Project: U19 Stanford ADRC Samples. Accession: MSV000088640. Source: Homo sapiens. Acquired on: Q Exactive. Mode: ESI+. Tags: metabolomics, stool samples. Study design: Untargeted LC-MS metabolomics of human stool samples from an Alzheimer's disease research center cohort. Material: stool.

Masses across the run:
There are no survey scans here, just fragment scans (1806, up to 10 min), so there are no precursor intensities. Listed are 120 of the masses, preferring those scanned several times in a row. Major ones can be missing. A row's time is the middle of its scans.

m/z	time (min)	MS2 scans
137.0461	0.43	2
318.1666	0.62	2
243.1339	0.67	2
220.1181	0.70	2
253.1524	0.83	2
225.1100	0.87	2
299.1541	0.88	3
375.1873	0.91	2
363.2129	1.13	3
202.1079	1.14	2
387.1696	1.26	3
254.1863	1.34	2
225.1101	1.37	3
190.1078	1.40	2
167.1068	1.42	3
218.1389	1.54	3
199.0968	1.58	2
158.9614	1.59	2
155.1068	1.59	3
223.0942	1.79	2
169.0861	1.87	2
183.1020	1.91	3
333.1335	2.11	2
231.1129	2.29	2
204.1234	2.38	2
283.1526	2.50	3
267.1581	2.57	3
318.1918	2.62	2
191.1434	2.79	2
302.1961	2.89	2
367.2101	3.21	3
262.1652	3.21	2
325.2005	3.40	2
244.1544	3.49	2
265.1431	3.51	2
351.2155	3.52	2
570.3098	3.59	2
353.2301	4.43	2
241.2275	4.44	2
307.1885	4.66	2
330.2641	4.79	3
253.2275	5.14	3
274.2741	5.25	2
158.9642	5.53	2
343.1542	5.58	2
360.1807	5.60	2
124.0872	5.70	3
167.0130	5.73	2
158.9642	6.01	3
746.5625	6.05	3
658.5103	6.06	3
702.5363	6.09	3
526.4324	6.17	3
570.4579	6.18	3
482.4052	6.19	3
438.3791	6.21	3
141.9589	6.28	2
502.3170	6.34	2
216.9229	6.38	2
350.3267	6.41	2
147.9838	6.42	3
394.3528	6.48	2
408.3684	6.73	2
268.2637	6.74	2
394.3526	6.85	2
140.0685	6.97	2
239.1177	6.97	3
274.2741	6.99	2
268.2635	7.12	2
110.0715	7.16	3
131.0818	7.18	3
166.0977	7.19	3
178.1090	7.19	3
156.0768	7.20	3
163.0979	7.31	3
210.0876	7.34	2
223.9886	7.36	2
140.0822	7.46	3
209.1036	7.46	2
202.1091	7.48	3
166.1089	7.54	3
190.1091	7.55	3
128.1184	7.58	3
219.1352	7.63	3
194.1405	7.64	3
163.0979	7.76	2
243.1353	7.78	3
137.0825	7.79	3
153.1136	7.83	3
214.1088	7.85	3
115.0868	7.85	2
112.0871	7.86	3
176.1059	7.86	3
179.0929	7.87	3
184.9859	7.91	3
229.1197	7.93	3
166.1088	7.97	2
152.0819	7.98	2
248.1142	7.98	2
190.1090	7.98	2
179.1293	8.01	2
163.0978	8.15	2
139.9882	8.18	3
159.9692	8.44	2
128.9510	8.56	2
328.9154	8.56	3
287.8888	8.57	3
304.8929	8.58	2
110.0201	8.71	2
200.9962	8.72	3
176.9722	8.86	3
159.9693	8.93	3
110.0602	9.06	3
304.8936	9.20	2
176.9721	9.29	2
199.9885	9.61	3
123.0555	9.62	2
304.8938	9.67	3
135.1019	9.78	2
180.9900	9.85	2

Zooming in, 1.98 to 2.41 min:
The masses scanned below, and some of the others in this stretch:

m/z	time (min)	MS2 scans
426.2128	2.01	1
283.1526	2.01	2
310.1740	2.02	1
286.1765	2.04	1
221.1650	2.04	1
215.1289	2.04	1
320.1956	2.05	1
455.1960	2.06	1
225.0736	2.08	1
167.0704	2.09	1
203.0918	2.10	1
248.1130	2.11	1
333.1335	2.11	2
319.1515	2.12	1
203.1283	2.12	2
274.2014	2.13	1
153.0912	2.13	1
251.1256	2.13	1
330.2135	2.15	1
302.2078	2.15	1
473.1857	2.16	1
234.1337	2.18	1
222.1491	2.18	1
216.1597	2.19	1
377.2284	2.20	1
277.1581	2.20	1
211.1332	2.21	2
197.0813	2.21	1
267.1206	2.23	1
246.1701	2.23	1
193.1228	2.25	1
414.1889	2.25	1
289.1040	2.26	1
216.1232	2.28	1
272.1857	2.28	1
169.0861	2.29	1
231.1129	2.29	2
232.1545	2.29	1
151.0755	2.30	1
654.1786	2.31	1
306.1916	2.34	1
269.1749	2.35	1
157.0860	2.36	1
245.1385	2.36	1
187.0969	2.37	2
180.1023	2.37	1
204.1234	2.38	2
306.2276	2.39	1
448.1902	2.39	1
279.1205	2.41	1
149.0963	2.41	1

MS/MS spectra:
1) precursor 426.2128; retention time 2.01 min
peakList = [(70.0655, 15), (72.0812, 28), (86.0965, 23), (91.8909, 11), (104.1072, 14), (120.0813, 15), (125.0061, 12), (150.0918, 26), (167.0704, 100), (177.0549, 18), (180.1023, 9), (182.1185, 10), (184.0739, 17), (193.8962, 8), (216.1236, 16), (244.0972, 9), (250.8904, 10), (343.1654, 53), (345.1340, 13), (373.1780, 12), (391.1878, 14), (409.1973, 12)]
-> Best ion formula, uncertain: C21H32NO8+. This scan alone may not settle the call.
Peak assignments:
  m/z 70.0655 C4H8N+
  m/z 72.0812 C4H10N+
  m/z 86.0965 C5H12N+
  m/z 104.1072 C5H14NO+
  m/z 120.0813 C8H10N+
  m/z 150.0918 C9H12NO+
  m/z 167.0704 C9H11O3+
  m/z 177.0549 C10H9O3+
  m/z 180.1023 C10H14NO2+
  m/z 182.1185 C10H16NO2+
  m/z 216.1236 C10H18NO4+
  m/z 345.1340 C19H21O6+

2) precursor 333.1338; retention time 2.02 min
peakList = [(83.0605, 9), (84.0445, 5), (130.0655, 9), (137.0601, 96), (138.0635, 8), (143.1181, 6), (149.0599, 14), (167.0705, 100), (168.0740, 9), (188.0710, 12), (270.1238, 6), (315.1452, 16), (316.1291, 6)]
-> The ion is C18H21O6+.
Peak assignments:
  m/z 137.0601 C8H9O2+
  m/z 149.0599 C9H9O2+
  m/z 167.0705 C9H11O3+

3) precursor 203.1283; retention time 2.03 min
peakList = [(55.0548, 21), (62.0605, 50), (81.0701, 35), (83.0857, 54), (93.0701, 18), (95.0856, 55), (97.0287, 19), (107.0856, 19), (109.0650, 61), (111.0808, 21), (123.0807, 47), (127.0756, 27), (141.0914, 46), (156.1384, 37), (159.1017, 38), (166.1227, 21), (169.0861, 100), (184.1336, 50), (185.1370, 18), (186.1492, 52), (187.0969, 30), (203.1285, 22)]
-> Best ion formula, uncertain: C10H19O4+.
Peak assignments:
  m/z 55.0548 C4H7+
  m/z 81.0701 C6H9+
  m/z 83.0857 C6H11+
  m/z 93.0701 C7H9+
  m/z 95.0856 C7H11+
  m/z 97.0287 C5H5O2+
  m/z 107.0856 C8H11+
  m/z 109.0650 C7H9O+
  m/z 111.0808 C7H11O+ (loss of C3H8O3)
  m/z 123.0807 C8H11O+
  m/z 127.0756 C7H11O2+ (loss of C3H8O2)
  m/z 141.0914 C8H13O2+ (loss of C2H6O2)
  m/z 159.1017 C8H15O3+ (loss of C2H4O)
  m/z 169.0861 C9H13O3+
  m/z 187.0969 C9H15O4+ (loss of CH4)
  m/z 203.1285 precursor

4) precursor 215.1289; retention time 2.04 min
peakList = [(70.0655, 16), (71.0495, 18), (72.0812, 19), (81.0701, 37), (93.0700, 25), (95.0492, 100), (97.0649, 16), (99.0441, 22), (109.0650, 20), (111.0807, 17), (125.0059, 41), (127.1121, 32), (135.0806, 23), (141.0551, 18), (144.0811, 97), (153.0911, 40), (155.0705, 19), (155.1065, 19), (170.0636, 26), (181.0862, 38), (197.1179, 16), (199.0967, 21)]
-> Neutral losses: H2O to 197.1179. By mass alone: 155.1065 C9H15O2+, 155.0705 C8H11O3+, 153.0911 C9H13O2+, 144.0811 C10H10N+, 141.0551 C7H9O3+, 127.1121 C8H15O+, 111.0807 C7H11O+, 109.0650 C7H9O+, 99.0441 C5H7O2+, 97.0649 C6H9O+, 95.0492 C6H7O+, 93.0700 C7H9+, 81.0701 C6H9+, 72.0812 C4H10N+, 71.0495 C4H7O+, 70.0655 C4H8N+.

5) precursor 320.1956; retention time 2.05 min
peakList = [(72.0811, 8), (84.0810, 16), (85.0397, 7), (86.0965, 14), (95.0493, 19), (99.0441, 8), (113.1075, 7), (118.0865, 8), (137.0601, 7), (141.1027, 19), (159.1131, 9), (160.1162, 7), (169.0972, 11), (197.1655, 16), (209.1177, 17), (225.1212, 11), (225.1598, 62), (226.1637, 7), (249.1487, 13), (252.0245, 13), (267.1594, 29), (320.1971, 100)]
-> By mass alone: 169.0972 C8H13N2O2+, 159.1131 C7H15N2O2+, 141.1027 C7H13N2O+, 137.0601 C8H9O2+, 118.0865 C5H12NO2+, 113.1075 C6H13N2+, 99.0441 C5H7O2+, 95.0493 C6H7O+, 86.0965 C5H12N+, 85.0397 C3H5N2O+, 84.0810 C5H10N+, 72.0811 C4H10N+.

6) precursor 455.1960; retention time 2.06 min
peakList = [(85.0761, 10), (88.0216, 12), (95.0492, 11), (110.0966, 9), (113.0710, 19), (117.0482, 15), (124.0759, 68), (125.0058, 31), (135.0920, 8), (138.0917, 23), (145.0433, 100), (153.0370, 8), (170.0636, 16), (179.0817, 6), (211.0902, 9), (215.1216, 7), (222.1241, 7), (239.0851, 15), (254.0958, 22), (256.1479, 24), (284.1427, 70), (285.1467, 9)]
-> Formula candidates: C20H31N4O6S+ 0.49. By mass alone: 138.0917 C8H12NO+, 135.0920 C8H11N2+, 124.0759 C7H10NO+, 113.0710 C5H9N2O+, 110.0966 C7H12N+, 95.0492 C6H7O+, 85.0761 C4H9N2+.

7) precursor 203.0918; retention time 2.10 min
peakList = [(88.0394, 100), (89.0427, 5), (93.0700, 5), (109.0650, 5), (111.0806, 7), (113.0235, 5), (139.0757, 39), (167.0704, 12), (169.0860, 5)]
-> Best ion formula, uncertain: C9H15O5+. Much of the strong signal is not assigned to this ion.

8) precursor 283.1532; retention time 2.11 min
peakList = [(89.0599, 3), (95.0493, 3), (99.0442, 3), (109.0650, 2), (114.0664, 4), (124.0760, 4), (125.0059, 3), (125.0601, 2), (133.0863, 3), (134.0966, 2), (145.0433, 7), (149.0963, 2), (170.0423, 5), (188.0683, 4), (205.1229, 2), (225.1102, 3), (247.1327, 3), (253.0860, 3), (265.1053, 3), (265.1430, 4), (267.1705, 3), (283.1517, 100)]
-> Neutral losses: H2O to 265.1430, 2 H2O to 247.1327. By mass alone: 149.0963 C10H13O+, 134.0966 C9H12N+, 133.0863 C6H13O3+, 125.0601 C7H9O2+, 124.0760 C7H10NO+, 114.0664 C4H8N3O+, 109.0650 C7H9O+, 99.0442 C5H7O2+, 95.0493 C6H7O+, 89.0599 C4H9O2+.

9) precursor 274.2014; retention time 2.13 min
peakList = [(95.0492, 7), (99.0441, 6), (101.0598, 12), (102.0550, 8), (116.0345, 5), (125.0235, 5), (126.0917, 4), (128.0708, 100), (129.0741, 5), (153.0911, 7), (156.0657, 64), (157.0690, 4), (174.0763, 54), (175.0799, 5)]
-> Best ion formula, uncertain: C14H28NO4+. This scan alone may not settle the call.
Peak assignments:
  m/z 95.0492 C6H7O+
  m/z 99.0441 C5H7O2+
  m/z 101.0598 C5H9O2+
  m/z 102.0550 C4H8NO2+
  m/z 116.0345 C4H6NO3+
  m/z 125.0235 C6H5O3+
  m/z 126.0917 C7H12NO+
  m/z 128.0708 C6H10NO2+
  m/z 174.0763 C7H12NO4+

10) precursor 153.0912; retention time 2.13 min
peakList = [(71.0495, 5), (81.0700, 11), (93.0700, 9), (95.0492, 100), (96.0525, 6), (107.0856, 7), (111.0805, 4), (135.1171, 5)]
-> The ion is C9H13O2+. This scan alone may not settle the call.
Peak assignments:
  m/z 71.0495 C4H7O+ (loss of C5H6O)
  m/z 81.0700 C6H9+ (loss of C3H4O2)
  m/z 93.0700 C7H9+ (loss of C2H4O2)
  m/z 95.0492 C6H7O+ (loss of C3H6O)
  m/z 107.0856 C8H11+ (loss of CH2O2)
  m/z 111.0805 C7H11O+ (loss of C2H2O)

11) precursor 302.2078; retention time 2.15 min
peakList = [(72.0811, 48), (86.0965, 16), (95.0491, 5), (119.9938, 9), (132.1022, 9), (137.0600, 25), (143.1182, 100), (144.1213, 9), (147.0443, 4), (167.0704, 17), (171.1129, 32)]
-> Likely formula C14H27N3O4 ([M+H]+, ion C14H28N3O4+).
Chance of each structure for C14H27N3O4 [M+H]+:
  Ala-Val-Leu, CC(C)CC(NC(=O)C(NC(=O)C(C)N)C(C)C)C(=O)O 0.18
  Ala-Val-Ile, CCC(C)C(NC(=O)C(NC(=O)C(C)N)C(C)C)C(=O)O 0.09
  not listed 0.73
Peak assignments:
  m/z 72.0811 C4H10N+
  m/z 86.0965 C5H12N+
  m/z 95.0491 C6H7O+
  m/z 132.1022 C6H14NO2+
  m/z 137.0600 C8H9O2+
  m/z 143.1182 C7H15N2O+
  m/z 147.0443 C9H7O2+
  m/z 171.1129 C8H15N2O2+

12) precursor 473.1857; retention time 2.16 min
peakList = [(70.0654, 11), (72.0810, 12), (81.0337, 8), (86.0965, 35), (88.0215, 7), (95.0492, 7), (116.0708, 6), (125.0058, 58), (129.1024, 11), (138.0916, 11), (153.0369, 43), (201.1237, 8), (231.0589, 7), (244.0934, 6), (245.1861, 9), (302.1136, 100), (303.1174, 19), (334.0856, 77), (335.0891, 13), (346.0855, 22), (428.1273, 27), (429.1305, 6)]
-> Likely formula C23H28N4O5S ([M+H]+, ion C23H29N4O5S+).
Peak assignments:
  m/z 70.0654 C4H8N+
  m/z 72.0810 C4H10N+
  m/z 81.0337 C5H5O+
  m/z 86.0965 C5H12N+
  m/z 88.0215 C3H6NS+
  m/z 95.0492 C6H7O+
  m/z 116.0708 C5H10NO2+
  m/z 125.0058 C6H5OS+
  m/z 129.1024 C6H13N2O+
  m/z 138.0916 C8H12NO+
  m/z 153.0369 C8H9OS+
  m/z 201.1237 C9H17N2O3+
  m/z 231.0589 C12H11N2OS+
  m/z 244.0934 C9H14N3O5+
  m/z 302.1136 C15H16N3O4+
  m/z 334.0856 C15H16N3O4S+
  m/z 346.0855 C16H16N3O4S+
  m/z 428.1273 C21H22N3O5S+ (loss of C2H7N)

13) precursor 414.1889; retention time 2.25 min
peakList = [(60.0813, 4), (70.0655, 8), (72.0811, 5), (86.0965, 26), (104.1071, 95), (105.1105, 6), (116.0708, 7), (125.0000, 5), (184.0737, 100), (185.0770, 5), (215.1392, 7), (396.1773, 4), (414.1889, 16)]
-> Tentatively the lipid LPC 8:1;O2 (C16H32NO9P, [M+H]+).
Peak assignments:
  m/z 60.0813 C3H10N+
  m/z 70.0655 C4H8N+
  m/z 72.0811 C4H10N+
  m/z 86.0965 C5H12N+
  m/z 104.1071 C5H14NO+
  m/z 116.0708 C5H10NO2+
  m/z 125.0000 C2H6O4P+
  m/z 184.0737 C5H15NO4P+
  m/z 414.1889 precursor

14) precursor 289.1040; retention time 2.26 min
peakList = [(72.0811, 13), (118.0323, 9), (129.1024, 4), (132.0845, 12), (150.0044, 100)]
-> Formula candidates: C12H21N2O2S2+ 0.45. By mass alone: 72.0811 C4H10N+.

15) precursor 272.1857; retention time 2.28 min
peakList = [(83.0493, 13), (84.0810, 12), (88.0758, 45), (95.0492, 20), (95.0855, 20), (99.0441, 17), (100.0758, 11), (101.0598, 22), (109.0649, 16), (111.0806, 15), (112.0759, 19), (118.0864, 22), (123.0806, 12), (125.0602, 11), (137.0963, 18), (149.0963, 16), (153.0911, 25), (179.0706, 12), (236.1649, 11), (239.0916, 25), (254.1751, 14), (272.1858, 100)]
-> The ion is C14H26NO4+.
Peak assignments:
  m/z 83.0493 C5H7O+
  m/z 95.0492 C6H7O+
  m/z 95.0855 C7H11+
  m/z 99.0441 C5H7O2+
  m/z 101.0598 C5H9O2+
  m/z 109.0649 C7H9O+
  m/z 111.0806 C7H11O+
  m/z 123.0806 C8H11O+
  m/z 125.0602 C7H9O2+
  m/z 137.0963 C9H13O+
  m/z 149.0963 C10H13O+
  m/z 153.0911 C9H13O2+
  m/z 236.1649 C14H22NO2+ (loss of 2 H2O)
  m/z 254.1751 C14H24NO3+ (loss of H2O)
  m/z 272.1858 precursor

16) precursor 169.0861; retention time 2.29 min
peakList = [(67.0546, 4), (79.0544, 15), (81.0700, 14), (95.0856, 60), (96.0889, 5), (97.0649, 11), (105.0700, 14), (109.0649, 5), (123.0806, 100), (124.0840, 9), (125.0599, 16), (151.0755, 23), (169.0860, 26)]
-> Level 3: related to the [M+H]+ ion of Terrein, CCCC1CC(=O)C(=O)C1=O, with +CH2 (+14.0157 Da). Ion C9H13O3+, neutral C9H12O3. Likely change: one more CH2 (methylated form or homolog). Treat the relationship as a lead only.
Peak assignments:
  m/z 67.0546 C5H7+
  m/z 79.0544 C6H7+ (loss of C3H6O3)
  m/z 81.0700 C6H9+ (loss of C3H4O3)
  m/z 95.0856 C7H11+ (loss of C2H2O3)
  m/z 97.0649 C6H9O+ (loss of C3H4O2)
  m/z 105.0700 C8H9+ (loss of CH2O2 + H2O)
  m/z 109.0649 C7H9O+ (loss of C2H4O2)
  m/z 123.0806 C8H11O+ (loss of CH2O2)
  m/z 125.0599 C7H9O2+ (loss of C2H4O)
  m/z 151.0755 C9H11O2+ (loss of H2O)
  m/z 169.0860 precursor

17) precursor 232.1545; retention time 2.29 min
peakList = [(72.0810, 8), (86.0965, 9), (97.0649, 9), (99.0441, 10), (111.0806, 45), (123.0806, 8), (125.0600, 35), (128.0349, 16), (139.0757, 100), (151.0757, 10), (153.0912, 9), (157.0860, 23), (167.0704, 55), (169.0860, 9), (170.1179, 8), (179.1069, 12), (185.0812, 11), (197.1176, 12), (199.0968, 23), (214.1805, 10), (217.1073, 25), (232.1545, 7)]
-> Likely formula C11H18O4 ([M+NH4]+, ion C11H22NO4+).
Peak assignments:
  m/z 97.0649 C6H9O+
  m/z 99.0441 C5H7O2+
  m/z 111.0806 C7H11O+
  m/z 123.0806 C8H11O+
  m/z 125.0600 C7H9O2+
  m/z 139.0757 C8H11O2+
  m/z 151.0757 C9H11O2+
  m/z 153.0912 C9H13O2+
  m/z 157.0860 C8H13O3+ (loss of C3H9NO)
  m/z 169.0860 C9H13O3+
  m/z 170.1179 C9H16NO2+ (loss of C2H6O2)
  m/z 179.1069 C11H15O2+ (loss of 2 H2O + NH3)
  m/z 197.1176 C11H17O3+ (loss of H2O + NH3)
  m/z 232.1545 precursor

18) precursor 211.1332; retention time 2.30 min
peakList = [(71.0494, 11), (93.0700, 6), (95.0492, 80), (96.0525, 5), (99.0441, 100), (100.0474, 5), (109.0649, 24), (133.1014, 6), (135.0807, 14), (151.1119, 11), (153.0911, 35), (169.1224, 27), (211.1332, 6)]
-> The ion is C12H19O3+.
Peak assignments:
  m/z 71.0494 C4H7O+
  m/z 93.0700 C7H9+
  m/z 95.0492 C6H7O+
  m/z 99.0441 C5H7O2+
  m/z 109.0649 C7H9O+
  m/z 133.1014 C10H13+ (loss of C2H6O3)
  m/z 135.0807 C9H11O+ (loss of C3H8O2)
  m/z 151.1119 C10H15O+ (loss of C2H4O2)
  m/z 153.0911 C9H13O2+ (loss of C3H6O)
  m/z 169.1224 C10H17O2+ (loss of C2H2O)
  m/z 211.1332 precursor

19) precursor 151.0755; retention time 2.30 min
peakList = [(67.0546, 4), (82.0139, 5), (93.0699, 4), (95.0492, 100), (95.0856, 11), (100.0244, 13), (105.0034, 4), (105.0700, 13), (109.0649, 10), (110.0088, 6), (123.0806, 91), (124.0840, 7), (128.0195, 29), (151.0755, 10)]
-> The ion is C9H11O2+.
Peak assignments:
  m/z 67.0546 C5H7+ (loss of C4H4O2)
  m/z 93.0699 C7H9+ (loss of C2H2O2)
  m/z 95.0492 C6H7O+ (loss of C3H4O)
  m/z 95.0856 C7H11+ (loss of C2O2)
  m/z 105.0700 C8H9+ (loss of CH2O2)
  m/z 109.0649 C7H9O+ (loss of C2H2O)
  m/z 123.0806 C8H11O+ (loss of CO)
  m/z 151.0755 precursor

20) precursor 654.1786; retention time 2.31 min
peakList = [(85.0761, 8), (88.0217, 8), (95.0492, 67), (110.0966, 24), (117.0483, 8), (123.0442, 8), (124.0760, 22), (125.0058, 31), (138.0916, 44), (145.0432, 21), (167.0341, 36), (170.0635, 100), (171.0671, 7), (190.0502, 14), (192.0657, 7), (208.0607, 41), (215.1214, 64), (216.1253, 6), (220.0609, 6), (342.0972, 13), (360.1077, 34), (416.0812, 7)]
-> By mass alone: 138.0916 C8H12NO+, 124.0760 C7H10NO+, 123.0442 C7H7O2+, 110.0966 C7H12N+, 95.0492 C6H7O+, 85.0761 C4H9N2+.

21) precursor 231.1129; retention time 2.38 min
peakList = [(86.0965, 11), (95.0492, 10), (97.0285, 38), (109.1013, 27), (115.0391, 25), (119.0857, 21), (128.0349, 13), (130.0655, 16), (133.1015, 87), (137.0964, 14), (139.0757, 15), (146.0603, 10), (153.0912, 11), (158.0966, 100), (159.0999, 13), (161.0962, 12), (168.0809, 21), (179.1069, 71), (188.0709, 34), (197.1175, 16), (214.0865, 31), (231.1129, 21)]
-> The ion is C13H15N2O2+.
Peak assignments:
  m/z 95.0492 C6H7O+
  m/z 97.0285 C5H5O2+
  m/z 119.0857 C9H11+
  m/z 130.0655 C9H8N+
  m/z 133.1015 C10H13+ (loss of C3H2N2O2)
  m/z 137.0964 C9H13O+ (loss of C4H2N2O)
  m/z 139.0757 C8H11O2+ (loss of C5H4N2)
  m/z 146.0603 C9H8NO+ (loss of C4H7NO)
  m/z 153.0912 C9H13O2+ (loss of C4H2N2)
  m/z 158.0966 C11H12N+ (loss of C2H3NO2)
  m/z 161.0962 C11H13O+ (loss of C2H2N2O)
  m/z 168.0809 C12H10N+ (loss of CH5NO2)
  m/z 188.0709 C11H10NO2+ (loss of C2H5N)
  m/z 214.0865 C13H12NO2+ (loss of NH3)
  m/z 231.1129 precursor

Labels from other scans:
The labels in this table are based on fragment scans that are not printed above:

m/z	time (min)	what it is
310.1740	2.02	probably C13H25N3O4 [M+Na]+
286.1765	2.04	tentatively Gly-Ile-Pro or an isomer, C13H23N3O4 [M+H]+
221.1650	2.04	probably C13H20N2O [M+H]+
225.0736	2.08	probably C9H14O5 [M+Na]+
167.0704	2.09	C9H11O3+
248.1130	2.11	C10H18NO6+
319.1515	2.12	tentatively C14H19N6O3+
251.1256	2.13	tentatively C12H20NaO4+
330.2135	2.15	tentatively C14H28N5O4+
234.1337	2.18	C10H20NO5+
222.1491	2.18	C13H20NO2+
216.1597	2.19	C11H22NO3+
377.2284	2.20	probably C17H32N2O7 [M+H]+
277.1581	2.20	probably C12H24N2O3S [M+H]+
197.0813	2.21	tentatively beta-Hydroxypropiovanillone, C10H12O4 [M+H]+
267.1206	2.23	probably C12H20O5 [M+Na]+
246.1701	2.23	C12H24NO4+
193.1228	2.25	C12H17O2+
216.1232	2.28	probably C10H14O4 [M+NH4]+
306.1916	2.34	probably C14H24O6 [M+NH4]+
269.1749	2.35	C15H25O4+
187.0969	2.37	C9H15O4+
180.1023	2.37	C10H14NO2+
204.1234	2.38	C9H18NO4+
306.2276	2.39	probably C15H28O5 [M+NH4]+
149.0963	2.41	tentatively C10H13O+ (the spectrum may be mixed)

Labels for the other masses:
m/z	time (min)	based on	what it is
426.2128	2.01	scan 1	tentatively C21H32NO8+
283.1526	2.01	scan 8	unknown
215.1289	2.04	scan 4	unknown
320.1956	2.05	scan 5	unknown
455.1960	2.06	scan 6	unknown
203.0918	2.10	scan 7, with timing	probably [M+H]+ of the molecule that gives 225.0736 (C9H14O5)
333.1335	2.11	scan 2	C18H21O6+
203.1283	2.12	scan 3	tentatively C10H19O4+
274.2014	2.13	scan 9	tentatively C14H28NO4+
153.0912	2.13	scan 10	probably C9H13O2+
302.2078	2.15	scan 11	probably C14H27N3O4 [M+H]+
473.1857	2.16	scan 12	probably C23H28N4O5S [M+H]+
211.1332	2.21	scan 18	C12H19O3+
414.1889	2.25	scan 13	tentatively LPC 8:1;O2, C16H32NO9P [M+H]+
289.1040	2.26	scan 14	unknown
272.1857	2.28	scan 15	C14H26NO4+
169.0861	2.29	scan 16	probably C9H12O3 [M+H]+
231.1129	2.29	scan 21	C13H15N2O2+
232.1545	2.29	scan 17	probably C11H18O4 [M+NH4]+
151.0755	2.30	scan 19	C9H11O2+
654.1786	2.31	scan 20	unknown
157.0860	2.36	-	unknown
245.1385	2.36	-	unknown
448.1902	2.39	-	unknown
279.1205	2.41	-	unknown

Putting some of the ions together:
- At 2.08 min, 2 masses probably come from one molecule, C9H14O5: 225.0736 [M+Na]+ and 203.0918 [M+H]+.